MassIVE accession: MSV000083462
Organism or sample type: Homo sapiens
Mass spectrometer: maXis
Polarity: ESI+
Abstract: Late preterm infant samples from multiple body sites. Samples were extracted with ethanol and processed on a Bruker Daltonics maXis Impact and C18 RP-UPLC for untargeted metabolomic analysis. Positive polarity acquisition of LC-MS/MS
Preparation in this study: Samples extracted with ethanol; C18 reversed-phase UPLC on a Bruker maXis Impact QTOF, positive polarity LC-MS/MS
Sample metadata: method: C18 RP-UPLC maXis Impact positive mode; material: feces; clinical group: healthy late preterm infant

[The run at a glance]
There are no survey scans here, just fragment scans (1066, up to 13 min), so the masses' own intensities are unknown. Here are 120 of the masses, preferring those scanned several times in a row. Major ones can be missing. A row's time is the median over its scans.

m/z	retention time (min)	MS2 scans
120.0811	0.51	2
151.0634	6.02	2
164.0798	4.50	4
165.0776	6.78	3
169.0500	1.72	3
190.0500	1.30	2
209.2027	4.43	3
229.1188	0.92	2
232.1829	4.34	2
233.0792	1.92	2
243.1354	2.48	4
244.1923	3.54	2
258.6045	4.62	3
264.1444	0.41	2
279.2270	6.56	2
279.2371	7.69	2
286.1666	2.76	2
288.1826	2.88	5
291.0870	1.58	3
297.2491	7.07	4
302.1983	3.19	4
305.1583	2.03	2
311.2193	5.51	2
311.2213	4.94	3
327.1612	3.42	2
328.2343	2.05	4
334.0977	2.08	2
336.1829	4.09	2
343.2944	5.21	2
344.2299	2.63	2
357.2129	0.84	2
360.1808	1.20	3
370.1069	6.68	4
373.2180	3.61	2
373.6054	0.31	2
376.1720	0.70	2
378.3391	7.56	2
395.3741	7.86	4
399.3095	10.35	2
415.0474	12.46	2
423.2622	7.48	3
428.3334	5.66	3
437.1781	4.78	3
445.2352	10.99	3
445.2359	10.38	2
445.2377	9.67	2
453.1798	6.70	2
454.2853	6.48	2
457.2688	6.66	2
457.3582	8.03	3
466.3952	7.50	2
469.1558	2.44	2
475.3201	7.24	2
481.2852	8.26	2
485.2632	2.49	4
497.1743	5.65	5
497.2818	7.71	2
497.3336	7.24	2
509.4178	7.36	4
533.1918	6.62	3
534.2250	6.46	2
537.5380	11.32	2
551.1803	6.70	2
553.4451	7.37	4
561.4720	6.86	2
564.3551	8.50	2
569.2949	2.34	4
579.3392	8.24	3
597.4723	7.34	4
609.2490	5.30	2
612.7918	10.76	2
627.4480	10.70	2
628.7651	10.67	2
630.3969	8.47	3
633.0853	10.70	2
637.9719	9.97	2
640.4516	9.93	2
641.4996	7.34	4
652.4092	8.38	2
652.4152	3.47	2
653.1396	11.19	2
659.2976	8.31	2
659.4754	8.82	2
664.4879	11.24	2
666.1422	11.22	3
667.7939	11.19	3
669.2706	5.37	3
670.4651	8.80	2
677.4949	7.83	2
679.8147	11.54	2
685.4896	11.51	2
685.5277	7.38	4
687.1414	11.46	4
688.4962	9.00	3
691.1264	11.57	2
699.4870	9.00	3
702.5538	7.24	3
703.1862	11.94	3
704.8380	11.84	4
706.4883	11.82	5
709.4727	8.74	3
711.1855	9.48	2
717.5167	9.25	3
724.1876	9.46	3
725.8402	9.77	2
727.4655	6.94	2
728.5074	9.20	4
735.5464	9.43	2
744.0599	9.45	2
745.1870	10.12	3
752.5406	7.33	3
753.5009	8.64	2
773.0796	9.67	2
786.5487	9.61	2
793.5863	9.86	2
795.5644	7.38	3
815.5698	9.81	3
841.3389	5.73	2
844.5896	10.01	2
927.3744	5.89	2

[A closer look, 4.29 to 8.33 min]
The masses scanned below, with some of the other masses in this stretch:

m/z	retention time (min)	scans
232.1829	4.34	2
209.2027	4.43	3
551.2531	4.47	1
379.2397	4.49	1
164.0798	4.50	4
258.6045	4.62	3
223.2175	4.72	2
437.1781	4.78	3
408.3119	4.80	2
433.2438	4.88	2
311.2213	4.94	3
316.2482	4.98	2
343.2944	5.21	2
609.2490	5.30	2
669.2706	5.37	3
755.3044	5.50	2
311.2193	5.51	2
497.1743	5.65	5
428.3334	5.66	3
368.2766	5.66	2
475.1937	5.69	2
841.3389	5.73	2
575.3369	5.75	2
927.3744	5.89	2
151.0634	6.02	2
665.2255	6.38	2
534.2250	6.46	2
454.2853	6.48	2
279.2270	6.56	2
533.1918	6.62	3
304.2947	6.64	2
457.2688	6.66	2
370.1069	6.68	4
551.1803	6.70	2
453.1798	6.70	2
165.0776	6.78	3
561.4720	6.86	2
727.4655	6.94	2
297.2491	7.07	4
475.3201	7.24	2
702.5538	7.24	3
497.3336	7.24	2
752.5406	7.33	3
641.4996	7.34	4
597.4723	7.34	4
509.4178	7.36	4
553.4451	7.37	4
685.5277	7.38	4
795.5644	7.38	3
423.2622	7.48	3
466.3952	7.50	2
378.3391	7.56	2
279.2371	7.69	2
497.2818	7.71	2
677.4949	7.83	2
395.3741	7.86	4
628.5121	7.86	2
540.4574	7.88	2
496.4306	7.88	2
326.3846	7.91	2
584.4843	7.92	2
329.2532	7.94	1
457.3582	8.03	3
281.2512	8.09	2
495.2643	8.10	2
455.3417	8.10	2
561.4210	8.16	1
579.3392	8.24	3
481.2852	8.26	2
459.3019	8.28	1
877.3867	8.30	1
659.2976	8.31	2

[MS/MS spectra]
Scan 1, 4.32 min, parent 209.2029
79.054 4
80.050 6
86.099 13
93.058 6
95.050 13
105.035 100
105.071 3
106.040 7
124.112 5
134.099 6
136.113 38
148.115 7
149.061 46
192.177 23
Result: Composition C13H25N2+; not identified further. This scan alone may not settle the call. Much of the strong signal is not assigned to this ion.

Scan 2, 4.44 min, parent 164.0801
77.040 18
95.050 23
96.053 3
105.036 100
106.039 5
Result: Ion formula probably C10H11O2+. What was isolated is the M+1 isotope of that ion.

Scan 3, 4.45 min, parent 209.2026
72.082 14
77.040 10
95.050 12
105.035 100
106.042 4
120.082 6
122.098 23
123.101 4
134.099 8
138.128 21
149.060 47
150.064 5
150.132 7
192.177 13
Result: Composition C13H25N2+; not identified further. This scan alone may not settle the call. Much of the strong signal is not assigned to this ion.

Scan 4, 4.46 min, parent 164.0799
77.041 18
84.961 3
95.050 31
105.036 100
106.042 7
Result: Composition C10H11O2+; not identified further. What was isolated is the M+1 isotope of that ion.

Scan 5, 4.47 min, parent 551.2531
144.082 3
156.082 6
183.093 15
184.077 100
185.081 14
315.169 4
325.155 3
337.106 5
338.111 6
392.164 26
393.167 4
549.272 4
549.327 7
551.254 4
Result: Low-mass fragments fit 156.082 C11H10N+. Tentative formulas, best first: C29H35N4O7+, score 0.16. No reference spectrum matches.

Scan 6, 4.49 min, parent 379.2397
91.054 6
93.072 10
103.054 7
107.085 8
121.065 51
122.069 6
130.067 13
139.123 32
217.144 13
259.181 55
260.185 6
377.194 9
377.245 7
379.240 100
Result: Likely formula C24H30N2O2 ([M+H]+, ion C24H31N2O2+). (p = 0.71).
Peaks:
  91.054 C7H7+
  103.054 C8H7+
  107.085 C8H11+
  121.065 C8H9O+
  130.067 C9H8N+
  139.123 C8H15N2+
  259.181 C16H23N2O+ (C8H8O lost)
  379.240 precursor

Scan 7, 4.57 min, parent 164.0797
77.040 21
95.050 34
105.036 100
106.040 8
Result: Composition C10H11O2+; not identified further. What was isolated is the M+1 isotope of that ion.

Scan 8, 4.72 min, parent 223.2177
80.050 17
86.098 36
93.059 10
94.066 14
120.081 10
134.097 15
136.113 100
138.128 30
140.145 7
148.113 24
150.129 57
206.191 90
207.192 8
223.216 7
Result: Likely formula C14H26N2 ([M+H]+, ion C14H27N2+). (p = 0.84).
Peaks:
  80.050 C5H6N+ (C9H21N lost)
  86.098 C5H12N+ (C9H15N lost)
  94.066 C6H8N+ (C8H19N lost)
  120.081 C8H10N+
  136.113 C9H14N+ (C5H13N lost)
  138.128 C9H16N+ (C5H11N lost)
  140.145 C9H18N+ (C5H9N lost)
  150.129 C10H16N+ (C4H11N lost)
  206.191 C14H24N+ (NH3 lost)
  223.216 precursor

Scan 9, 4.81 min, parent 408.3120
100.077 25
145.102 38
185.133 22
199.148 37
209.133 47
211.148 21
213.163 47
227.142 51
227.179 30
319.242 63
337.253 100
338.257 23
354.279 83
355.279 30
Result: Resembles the [M+H]+ spectrum of glycocholic acid (CC(CCC(=O)NCC(=O)O)C1CCC2C3C(O)CC4CC(O)CCC4(C)C3CC(O)C12C, m/z 466.3163); the precursor differs by -C2H2O2. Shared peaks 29, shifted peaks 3. So [M+H]+ of C24H41NO4. The link is tentative.
Peaks:
  100.077 C5H10NO+
  145.102 C11H13+
  185.133 C14H17+
  199.148 C15H19+
  209.133 C16H17+
  211.148 C16H19+
  213.163 C16H21+
  319.242 C24H31+
  337.253 C24H33O+
  354.279 C24H36NO+ (3 H2O lost)

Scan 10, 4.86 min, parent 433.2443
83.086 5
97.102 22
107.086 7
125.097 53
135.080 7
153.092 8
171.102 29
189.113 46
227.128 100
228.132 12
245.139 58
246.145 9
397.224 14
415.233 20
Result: Ion formula probably C21H37O9+.
Peaks:
  83.086 C6H11+
  97.102 C7H13+
  107.086 C8H11+
  125.097 C8H13O+
  135.080 C9H11O+
  153.092 C9H13O2+
  171.102 C9H15O3+
  189.113 C9H17O4+
  227.128 C12H19O4+
  245.139 C12H21O5+ (C9H16O4 lost)
  397.224 C21H33O7+ (2 H2O lost)
  415.233 C21H35O8+ (H2O lost)

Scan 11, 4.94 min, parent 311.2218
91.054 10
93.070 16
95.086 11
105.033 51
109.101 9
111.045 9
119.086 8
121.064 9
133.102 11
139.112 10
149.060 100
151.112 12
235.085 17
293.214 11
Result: Composition C18H31O4+; not identified further. (p = 0.99).
Peaks:
  91.054 C7H7+
  93.070 C7H9+
  95.086 C7H11+
  105.033 C7H5O+
  109.101 C8H13+
  111.045 C6H7O2+
  119.086 C9H11+ (C9H20O4 lost)
  121.064 C8H9O+ (C10H22O3 lost)
  133.102 C10H13+ (C8H18O4 lost)
  139.112 C9H15O+ (C9H16O3 lost)
  149.060 C9H9O2+
  151.112 C10H15O+ (C8H16O3 lost)
  293.214 C18H29O3+ (H2O lost)

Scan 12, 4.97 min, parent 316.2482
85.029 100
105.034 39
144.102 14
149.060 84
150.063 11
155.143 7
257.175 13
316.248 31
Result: Fragments are those of a acylcarnitine. Mass fits CAR 10:0, C17H33NO4, as [M+H]+. The spectrum gives chain length, not branching or attachment site.
Peaks:
  85.029 C4H5O2+
  105.034 C7H5O+
  144.102 C7H14NO2+ (C10H20O2 lost)
  149.060 C9H9O2+
  155.143 C10H19O+ (C7H15NO3 lost)
  257.175 C14H25O4+ (C3H9N lost)
  316.248 precursor

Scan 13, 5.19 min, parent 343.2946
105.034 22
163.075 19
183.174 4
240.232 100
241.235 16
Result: Composition C19H39N2O3+; not identified further. (p = 1.00). Likely class: Carboxylic acids and derivatives.
Peaks:
  105.034 C7H5O+
  163.075 C10H11O2+
  183.174 C12H23O+ (C7H16N2O2 lost)
  240.232 C15H30NO+ (C4H9NO2 lost)

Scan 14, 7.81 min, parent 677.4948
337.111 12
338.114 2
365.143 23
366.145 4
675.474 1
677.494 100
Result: Tentative formulas, best first: C40H70O6P+, score 0.21. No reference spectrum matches.

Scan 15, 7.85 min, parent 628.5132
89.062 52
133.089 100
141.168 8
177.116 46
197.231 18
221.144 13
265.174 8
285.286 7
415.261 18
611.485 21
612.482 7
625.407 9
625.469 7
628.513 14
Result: Precursor loses NH3 to 611.485. No formula scored well. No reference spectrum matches.

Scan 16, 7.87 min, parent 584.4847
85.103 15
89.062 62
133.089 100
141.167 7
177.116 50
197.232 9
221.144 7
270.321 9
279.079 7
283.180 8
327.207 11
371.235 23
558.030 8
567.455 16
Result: Precursor loses NH3 to 567.455. No formula scored well. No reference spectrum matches.

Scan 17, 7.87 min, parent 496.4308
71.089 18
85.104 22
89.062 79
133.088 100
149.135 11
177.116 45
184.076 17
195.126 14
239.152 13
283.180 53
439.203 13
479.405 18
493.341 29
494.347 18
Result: Precursor loses NH3 to 479.405. No formula scored well. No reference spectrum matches.

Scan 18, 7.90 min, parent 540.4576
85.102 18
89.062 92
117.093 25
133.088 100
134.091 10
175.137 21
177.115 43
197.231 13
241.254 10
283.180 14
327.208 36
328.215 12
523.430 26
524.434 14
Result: Precursor loses NH3 to 523.430. Low-mass fragments fit 85.102 C6H13+. No formula scored well. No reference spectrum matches.

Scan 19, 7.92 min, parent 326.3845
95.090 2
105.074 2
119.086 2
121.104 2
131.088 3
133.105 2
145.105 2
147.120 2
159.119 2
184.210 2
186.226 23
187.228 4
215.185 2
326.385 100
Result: Low-mass fragments fit 119.086 C9H11+. No formula scored well. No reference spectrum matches.

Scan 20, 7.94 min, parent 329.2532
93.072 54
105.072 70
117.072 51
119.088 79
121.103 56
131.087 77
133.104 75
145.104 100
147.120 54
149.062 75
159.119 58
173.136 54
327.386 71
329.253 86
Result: No formula scored well. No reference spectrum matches.

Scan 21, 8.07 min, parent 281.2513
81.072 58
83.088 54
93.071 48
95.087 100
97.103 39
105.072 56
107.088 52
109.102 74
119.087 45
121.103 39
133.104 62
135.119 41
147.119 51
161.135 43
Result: Composition C18H33O2+; not identified further. (p = 1.00). Likely class: Fatty Acyls.
Peaks:
  93.071 C7H9+ (C11H24O2 lost)
  95.087 C7H11+ (C11H22O2 lost)
  97.103 C7H13+ (C11H20O2 lost)
  105.072 C8H9+
  109.102 C8H13+ (C10H20O2 lost)
  119.087 C9H11+
  121.103 C9H13+ (C9H20O2 lost)

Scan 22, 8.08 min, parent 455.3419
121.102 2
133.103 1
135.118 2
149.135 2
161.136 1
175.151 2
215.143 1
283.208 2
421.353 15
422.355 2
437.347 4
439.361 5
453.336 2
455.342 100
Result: Precursor loses H2S to 421.353. Low-mass fragments fit 135.118 C10H15+, 133.103 C10H13+, 121.102 C9H13+. No formula scored well. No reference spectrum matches.

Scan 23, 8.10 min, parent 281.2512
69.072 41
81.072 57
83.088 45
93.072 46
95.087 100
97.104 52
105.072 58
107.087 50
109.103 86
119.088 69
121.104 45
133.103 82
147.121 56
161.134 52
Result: Composition C18H33O2+; not identified further. This scan alone may not settle the call. Much of the strong signal is not assigned to this ion.

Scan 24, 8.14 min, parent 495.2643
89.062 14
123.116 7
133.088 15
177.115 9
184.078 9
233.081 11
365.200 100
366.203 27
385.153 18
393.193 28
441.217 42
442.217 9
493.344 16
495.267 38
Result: Ion formula probably C30H40O4P+. This scan alone may not settle the call.

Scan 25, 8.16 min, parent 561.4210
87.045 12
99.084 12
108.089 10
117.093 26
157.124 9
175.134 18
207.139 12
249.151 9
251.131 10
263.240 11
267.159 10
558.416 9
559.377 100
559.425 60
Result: Low-mass fragments fit 157.124 C9H17O2+, 117.093 C6H13O2+, 87.045 C4H7O2+. No formula scored well. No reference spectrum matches.

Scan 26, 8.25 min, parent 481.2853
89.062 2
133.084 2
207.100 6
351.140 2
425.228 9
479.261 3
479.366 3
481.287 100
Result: Ion formula probably C32H37N2O2+. This scan alone may not settle the call.

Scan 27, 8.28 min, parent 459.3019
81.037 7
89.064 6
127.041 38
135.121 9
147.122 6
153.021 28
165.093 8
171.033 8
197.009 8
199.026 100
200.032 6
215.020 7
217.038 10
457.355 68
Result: Ion formula probably C24H43O8+. This scan alone may not settle the call. Much of the strong signal is not assigned to this ion.

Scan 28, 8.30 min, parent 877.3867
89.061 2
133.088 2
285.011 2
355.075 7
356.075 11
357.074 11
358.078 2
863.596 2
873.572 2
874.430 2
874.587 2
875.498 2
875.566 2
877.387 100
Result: Low-mass fragments fit 89.061 C4H9O2+. No formula scored well. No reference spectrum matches.

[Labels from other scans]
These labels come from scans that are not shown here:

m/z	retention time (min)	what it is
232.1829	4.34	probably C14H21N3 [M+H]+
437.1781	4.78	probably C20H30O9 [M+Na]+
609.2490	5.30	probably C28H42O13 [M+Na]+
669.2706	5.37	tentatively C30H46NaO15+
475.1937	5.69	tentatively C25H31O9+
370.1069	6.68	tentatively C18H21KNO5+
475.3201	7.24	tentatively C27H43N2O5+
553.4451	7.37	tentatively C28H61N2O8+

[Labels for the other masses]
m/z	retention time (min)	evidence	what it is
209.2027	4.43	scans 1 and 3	probably C13H25N2+ (the spectrum may be mixed)
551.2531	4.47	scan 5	unassigned
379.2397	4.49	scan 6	probably C24H30N2O2 [M+H]+
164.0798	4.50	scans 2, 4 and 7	perhaps an isotope peak of C10H11O2+
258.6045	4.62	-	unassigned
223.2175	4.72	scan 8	probably C14H26N2 [M+H]+
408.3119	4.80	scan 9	probably C24H41NO4 [M+H]+
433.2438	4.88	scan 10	tentatively C21H37O9+
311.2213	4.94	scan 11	C18H31O4+
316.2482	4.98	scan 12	CAR 10:0, C17H33NO4 [M+H]+
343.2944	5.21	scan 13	C19H39N2O3+
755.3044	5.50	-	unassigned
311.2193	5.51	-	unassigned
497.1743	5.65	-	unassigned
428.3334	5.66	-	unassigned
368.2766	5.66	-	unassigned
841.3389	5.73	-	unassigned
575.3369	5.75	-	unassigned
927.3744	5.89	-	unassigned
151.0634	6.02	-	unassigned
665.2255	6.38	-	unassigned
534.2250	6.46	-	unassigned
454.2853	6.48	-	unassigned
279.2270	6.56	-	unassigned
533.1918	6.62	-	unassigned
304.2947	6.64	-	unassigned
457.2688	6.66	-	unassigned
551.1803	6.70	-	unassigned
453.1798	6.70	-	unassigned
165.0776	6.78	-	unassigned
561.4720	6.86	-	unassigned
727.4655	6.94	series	likely an ethoxylated polymer, one of a series with steps of C2H4O
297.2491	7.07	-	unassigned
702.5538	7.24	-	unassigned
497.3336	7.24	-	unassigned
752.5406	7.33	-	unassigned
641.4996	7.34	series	likely an ethoxylated polymer, one of a series with steps of C2H4O
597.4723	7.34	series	likely an ethoxylated polymer, one of a series with steps of C2H4O
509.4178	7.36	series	likely an ethoxylated polymer, one of a series with steps of C2H4O
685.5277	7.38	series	likely an ethoxylated polymer, one of a series with steps of C2H4O
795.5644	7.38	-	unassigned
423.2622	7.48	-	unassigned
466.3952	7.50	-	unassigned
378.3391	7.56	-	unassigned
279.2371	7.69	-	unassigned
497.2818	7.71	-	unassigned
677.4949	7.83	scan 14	unassigned
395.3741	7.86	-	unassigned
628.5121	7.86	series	likely an ethoxylated polymer, one of a series with steps of C2H4O
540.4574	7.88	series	likely an ethoxylated polymer, one of a series with steps of C2H4O
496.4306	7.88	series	likely an ethoxylated polymer, one of a series with steps of C2H4O
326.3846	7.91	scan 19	unassigned
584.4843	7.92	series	likely an ethoxylated polymer, one of a series with steps of C2H4O
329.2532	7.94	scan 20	unassigned
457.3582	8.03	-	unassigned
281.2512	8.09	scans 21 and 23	C18H33O2+
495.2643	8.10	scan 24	tentatively C30H40O4P+
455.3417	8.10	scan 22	unassigned
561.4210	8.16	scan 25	unassigned
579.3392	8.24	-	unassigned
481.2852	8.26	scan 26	tentatively C32H37N2O2+
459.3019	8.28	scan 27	tentatively C24H43O8+ (the spectrum may be mixed)
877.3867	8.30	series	likely an ethoxylated polymer, one of a series with steps of C2H4O
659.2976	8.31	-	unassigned